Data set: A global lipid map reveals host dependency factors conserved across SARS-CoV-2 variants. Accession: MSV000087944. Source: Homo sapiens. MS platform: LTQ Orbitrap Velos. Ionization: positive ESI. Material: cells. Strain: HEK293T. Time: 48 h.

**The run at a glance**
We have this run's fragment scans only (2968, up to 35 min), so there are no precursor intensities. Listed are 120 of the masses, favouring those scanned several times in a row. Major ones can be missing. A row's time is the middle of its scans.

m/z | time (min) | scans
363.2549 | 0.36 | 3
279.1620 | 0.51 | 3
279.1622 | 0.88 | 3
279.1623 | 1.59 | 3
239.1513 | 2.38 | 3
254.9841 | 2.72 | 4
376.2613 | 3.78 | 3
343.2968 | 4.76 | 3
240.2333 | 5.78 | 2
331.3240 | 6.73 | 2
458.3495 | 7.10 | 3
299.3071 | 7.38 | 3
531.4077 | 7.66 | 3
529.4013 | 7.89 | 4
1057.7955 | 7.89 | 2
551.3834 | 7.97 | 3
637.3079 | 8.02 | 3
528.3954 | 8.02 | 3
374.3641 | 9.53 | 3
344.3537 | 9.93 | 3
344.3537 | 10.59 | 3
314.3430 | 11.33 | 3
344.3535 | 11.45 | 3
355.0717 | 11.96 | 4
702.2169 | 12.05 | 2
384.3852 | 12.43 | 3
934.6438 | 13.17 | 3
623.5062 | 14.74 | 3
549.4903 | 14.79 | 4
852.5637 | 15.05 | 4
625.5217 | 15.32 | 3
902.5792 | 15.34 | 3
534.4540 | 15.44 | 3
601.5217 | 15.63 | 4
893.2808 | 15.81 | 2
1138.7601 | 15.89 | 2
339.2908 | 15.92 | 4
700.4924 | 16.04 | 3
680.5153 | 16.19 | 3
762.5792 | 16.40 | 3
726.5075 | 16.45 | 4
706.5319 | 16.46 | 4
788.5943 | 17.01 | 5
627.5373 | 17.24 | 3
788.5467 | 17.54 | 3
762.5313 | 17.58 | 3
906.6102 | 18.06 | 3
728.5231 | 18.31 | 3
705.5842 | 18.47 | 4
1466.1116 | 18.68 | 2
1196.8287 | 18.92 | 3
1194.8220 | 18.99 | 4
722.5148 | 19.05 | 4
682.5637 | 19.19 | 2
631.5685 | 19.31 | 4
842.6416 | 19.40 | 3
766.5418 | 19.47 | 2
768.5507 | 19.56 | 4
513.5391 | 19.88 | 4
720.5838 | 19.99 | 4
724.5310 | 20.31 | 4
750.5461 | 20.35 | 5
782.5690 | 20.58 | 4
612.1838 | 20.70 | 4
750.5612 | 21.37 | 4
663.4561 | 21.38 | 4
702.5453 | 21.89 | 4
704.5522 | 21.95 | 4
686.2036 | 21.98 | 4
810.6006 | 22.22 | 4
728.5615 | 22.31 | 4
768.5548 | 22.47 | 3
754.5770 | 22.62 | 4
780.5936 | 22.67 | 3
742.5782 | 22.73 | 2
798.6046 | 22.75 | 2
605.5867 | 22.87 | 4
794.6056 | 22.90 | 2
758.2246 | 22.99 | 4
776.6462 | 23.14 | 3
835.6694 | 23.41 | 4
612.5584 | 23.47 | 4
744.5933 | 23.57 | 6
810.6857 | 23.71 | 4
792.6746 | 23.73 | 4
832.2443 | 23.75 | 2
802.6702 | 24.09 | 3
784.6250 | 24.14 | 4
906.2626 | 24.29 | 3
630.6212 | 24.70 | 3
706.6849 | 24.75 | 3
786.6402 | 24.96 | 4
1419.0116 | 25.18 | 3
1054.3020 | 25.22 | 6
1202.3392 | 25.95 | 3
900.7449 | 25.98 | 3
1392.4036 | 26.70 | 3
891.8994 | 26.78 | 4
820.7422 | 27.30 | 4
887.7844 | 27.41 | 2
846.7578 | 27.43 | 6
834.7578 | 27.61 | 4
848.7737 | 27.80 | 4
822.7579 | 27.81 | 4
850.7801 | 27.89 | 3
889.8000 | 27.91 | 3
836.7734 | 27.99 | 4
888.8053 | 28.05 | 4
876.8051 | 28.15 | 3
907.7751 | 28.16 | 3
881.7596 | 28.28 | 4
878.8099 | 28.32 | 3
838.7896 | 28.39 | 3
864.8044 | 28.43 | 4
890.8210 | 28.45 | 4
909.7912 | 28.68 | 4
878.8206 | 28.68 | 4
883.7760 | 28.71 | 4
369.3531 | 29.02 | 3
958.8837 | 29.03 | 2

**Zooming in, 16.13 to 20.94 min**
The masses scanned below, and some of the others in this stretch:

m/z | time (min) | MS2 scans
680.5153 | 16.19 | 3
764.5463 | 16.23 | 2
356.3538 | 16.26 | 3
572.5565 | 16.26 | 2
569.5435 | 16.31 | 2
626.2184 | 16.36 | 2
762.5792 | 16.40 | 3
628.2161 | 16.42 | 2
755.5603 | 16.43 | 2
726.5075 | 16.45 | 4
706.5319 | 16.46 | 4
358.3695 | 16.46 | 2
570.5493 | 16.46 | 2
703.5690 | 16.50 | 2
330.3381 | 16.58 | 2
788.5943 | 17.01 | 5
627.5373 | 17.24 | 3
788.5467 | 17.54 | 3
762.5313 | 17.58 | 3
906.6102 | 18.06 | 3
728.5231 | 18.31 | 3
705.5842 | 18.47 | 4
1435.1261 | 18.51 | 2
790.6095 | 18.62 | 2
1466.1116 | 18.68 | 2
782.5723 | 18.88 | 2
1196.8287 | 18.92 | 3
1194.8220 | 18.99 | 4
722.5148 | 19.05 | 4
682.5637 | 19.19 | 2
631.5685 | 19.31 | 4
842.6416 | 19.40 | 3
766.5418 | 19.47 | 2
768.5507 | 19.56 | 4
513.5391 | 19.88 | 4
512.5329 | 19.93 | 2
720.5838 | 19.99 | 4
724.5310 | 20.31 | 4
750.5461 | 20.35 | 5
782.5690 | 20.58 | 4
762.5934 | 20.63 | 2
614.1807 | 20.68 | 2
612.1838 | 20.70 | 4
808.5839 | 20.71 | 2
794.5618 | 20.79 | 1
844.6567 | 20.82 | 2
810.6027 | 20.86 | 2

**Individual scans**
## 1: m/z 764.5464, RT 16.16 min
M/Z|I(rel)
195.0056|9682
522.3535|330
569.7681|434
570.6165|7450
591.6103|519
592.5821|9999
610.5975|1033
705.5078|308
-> Tentative composition C40H79NO10P+.
Peak formulas, by exact mass: 195.0056 C5H8O6P+

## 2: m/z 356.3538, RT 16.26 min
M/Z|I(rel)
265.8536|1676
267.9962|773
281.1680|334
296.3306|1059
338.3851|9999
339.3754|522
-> Ion formula C22H46NO2+; adduct and structure open. Some main peaks are unassigned, so the spectrum may be mixed.

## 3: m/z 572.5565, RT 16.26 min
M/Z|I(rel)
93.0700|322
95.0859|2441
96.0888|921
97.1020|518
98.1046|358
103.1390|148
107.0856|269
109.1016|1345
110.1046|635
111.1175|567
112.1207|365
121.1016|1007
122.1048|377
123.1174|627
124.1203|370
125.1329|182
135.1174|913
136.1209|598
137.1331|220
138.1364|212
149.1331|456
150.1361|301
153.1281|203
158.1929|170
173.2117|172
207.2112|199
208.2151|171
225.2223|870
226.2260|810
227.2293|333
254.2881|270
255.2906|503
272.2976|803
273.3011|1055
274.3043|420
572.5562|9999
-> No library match. Formula: undetermined. Low-mass fragments fit 153.1281 C10H17O+, 149.1331 C11H17+, 137.1331 C10H17+, 135.1174 C10H15+, 125.1329 C9H17+, 123.1174 C9H15+, 121.1016 C9H13+, 111.1175 C8H15+, 109.1016 C8H13+, 107.0856 C8H11+, 97.1020 C7H13+, 95.0859 C7H11+, 93.0700 C7H9+.

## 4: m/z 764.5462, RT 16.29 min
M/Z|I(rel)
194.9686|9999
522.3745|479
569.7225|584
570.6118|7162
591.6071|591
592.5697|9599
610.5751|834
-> Tentative composition C40H79NO10P+. This scan alone may not settle the call.

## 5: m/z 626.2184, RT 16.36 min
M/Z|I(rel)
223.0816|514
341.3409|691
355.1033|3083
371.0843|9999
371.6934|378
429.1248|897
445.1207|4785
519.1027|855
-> Likely siloxane background ion. This scan alone may not settle the call. Confidence 0.93.

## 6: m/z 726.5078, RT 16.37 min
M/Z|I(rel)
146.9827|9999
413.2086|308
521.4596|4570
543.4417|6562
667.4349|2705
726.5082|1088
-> C38H74NNaO8P+; most likely C38H74NO8P as [M+Na]+. No structure assigned. Confidence 0.87.
Peak formulas, by exact mass: 726.5082 precursor; 667.4349 C35H65NaO8P+ (loss of C3H9N); 521.4596 C33H61O4+; 146.9827 C2H5NaO4P+

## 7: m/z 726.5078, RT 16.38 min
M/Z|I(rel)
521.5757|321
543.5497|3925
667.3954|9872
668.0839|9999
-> Tentative composition C38H74NNaO8P+. This scan alone may not settle the call. Some main peaks are unassigned, so the spectrum may be mixed.

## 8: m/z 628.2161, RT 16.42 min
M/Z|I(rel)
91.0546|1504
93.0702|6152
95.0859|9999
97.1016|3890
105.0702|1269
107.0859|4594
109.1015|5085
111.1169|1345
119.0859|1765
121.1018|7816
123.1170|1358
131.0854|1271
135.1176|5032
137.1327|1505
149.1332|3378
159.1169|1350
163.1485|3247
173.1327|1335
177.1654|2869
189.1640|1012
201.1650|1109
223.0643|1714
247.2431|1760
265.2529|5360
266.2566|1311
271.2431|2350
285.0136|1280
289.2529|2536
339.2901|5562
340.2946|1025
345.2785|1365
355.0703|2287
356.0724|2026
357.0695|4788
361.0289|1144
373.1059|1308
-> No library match. Formula: undetermined. Low-mass fragments fit 173.1327 C13H17+, 163.1485 C12H19+, 149.1332 C11H17+, 137.1327 C10H17+, 135.1176 C10H15+, 123.1170 C9H15+, 121.1018 C9H13+, 119.0859 C9H11+, 111.1169 C8H15+, 109.1015 C8H13+, 107.0859 C8H11+, 105.0702 C8H9+, 97.1016 C7H13+, 95.0859 C7H11+, 93.0702 C7H9+, 91.0546 C7H7+. Often a marker: 91.0546 (benzyl or tropylium); isomers are possible.

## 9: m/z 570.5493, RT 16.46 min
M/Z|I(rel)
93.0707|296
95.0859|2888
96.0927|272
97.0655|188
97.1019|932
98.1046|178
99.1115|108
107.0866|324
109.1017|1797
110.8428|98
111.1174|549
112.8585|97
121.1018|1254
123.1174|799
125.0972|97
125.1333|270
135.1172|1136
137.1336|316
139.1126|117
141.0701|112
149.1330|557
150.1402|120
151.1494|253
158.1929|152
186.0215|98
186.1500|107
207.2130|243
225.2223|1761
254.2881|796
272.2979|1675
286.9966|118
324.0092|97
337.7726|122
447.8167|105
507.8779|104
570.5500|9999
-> Tentative composition C35H72NO4+. This scan alone may not settle the call. Confidence 0.59.
Peak formulas, by exact mass: 570.5500 precursor; 225.2223 C15H29O+; 151.1494 C11H19+; 149.1330 C11H17+; 139.1126 C9H15O+; 137.1336 C10H17+; 135.1172 C10H15+; 125.1333 C9H17+; 123.1174 C9H15+; 121.1018 C9H13+; 111.1174 C8H15+; 109.1017 C8H13+; 107.0866 C8H11+; 97.1019 C7H13+; 97.0655 C6H9O+; 95.0859 C7H11+; 93.0707 C7H9+

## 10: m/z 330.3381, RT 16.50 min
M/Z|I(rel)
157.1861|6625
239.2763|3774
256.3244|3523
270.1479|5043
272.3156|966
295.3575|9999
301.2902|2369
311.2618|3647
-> Tentative composition C20H44NO2+. Some main peaks are unassigned, so the spectrum may be mixed.

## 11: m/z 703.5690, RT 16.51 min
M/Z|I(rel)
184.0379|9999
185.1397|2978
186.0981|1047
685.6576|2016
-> Tentative composition C47H75O4+. This scan alone may not settle the call. Some main peaks are unassigned, so the spectrum may be mixed.

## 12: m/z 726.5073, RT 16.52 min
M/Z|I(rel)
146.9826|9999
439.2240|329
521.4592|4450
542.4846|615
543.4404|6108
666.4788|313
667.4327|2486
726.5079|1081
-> C38H74NNaO8P+; most likely C38H74NO8P as [M+Na]+. No structure assigned. Confidence 0.87. Class: Glycerophospholipids.
Peak formulas, by exact mass: 726.5079 precursor; 667.4327 C35H65NaO8P+ (loss of C3H9N); 543.4404 C33H60NaO4+; 521.4592 C33H61O4+; 146.9826 C2H5NaO4P+

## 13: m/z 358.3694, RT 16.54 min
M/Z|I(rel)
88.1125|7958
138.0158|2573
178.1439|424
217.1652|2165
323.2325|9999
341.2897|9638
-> Tentative composition C22H48NO2+. Some main peaks are unassigned, so the spectrum may be mixed.

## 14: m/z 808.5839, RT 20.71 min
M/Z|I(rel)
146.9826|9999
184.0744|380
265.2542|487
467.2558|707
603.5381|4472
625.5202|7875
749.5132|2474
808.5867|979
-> C44H84NNaO8P+; most likely C44H84NO8P as [M+Na]+. No structure assigned. Confidence 0.70. Class: Glycerophospholipids.
Peak formulas, by exact mass: 808.5867 precursor; 749.5132 C41H75NaO8P+ (loss of C3H9N); 603.5381 C39H71O4+; 467.2558 C23H41NaO6P+; 265.2542 C18H33O+; 146.9826 C2H5NaO4P+

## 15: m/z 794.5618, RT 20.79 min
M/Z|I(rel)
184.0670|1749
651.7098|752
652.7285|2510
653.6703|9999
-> Tentative composition C45H79NO8P+. The selected precursor is its M+2 isotope peak.

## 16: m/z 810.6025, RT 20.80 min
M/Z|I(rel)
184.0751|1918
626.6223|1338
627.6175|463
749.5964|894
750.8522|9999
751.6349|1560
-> Tentative composition C46H85NO8P+. Some main peaks are unassigned, so the spectrum may be mixed.

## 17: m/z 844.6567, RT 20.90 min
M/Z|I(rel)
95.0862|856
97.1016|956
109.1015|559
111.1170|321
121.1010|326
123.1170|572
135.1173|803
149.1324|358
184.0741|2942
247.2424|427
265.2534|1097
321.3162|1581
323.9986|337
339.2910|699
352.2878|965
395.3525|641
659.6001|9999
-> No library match. Formula: undetermined. Low-mass fragments fit 135.1173 C10H15+, 123.1170 C9H15+, 109.1015 C8H13+, 97.1016 C7H13+, 95.0862 C7H11+.

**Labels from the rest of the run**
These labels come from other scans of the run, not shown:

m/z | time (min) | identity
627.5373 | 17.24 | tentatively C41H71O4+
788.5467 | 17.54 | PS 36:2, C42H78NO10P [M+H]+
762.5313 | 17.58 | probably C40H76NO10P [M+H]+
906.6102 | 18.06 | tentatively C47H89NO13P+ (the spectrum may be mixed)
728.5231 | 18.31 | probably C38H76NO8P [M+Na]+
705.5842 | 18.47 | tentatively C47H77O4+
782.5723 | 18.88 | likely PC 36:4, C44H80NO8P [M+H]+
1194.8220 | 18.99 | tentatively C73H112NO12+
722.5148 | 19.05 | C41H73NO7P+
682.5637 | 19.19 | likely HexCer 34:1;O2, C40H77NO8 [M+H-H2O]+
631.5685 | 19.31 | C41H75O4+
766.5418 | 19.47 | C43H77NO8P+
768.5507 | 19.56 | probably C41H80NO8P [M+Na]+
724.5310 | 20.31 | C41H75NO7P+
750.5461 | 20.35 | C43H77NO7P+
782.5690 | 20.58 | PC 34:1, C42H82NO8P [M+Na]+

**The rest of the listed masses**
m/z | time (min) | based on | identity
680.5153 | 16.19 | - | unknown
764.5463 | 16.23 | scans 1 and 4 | tentatively C40H79NO10P+
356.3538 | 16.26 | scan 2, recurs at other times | probably C22H46NO2+ (the spectrum may be mixed) (perhaps background, or a peak's tail)
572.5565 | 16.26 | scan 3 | unknown
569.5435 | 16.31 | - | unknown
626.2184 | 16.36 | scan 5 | probably a siloxane background ion
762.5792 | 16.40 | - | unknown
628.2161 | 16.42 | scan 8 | unknown
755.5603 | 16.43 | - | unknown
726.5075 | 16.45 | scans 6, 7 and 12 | probably C38H74NO8P [M+Na]+
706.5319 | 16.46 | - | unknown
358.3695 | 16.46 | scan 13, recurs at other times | tentatively C22H48NO2+ (the spectrum may be mixed) (perhaps background, or a peak's tail)
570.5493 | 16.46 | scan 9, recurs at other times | tentatively C35H72NO4+ (perhaps background, or a peak's tail)
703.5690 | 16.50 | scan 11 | tentatively C47H75O4+ (the spectrum may be mixed)
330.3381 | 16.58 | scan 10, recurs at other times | tentatively C20H44NO2+ (the spectrum may be mixed) (perhaps background, or a peak's tail)
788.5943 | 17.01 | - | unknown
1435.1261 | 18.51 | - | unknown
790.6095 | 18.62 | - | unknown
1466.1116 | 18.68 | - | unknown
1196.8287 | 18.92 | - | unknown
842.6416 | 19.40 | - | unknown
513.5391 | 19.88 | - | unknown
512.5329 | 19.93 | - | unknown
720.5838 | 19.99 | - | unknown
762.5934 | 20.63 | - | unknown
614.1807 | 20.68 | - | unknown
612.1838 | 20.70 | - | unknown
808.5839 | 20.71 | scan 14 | probably C44H84NO8P [M+Na]+
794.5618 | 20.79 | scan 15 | perhaps an isotope peak of C45H79NO8P+
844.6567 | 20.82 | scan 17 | unknown
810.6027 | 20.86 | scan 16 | tentatively C46H85NO8P+ (the spectrum may be mixed)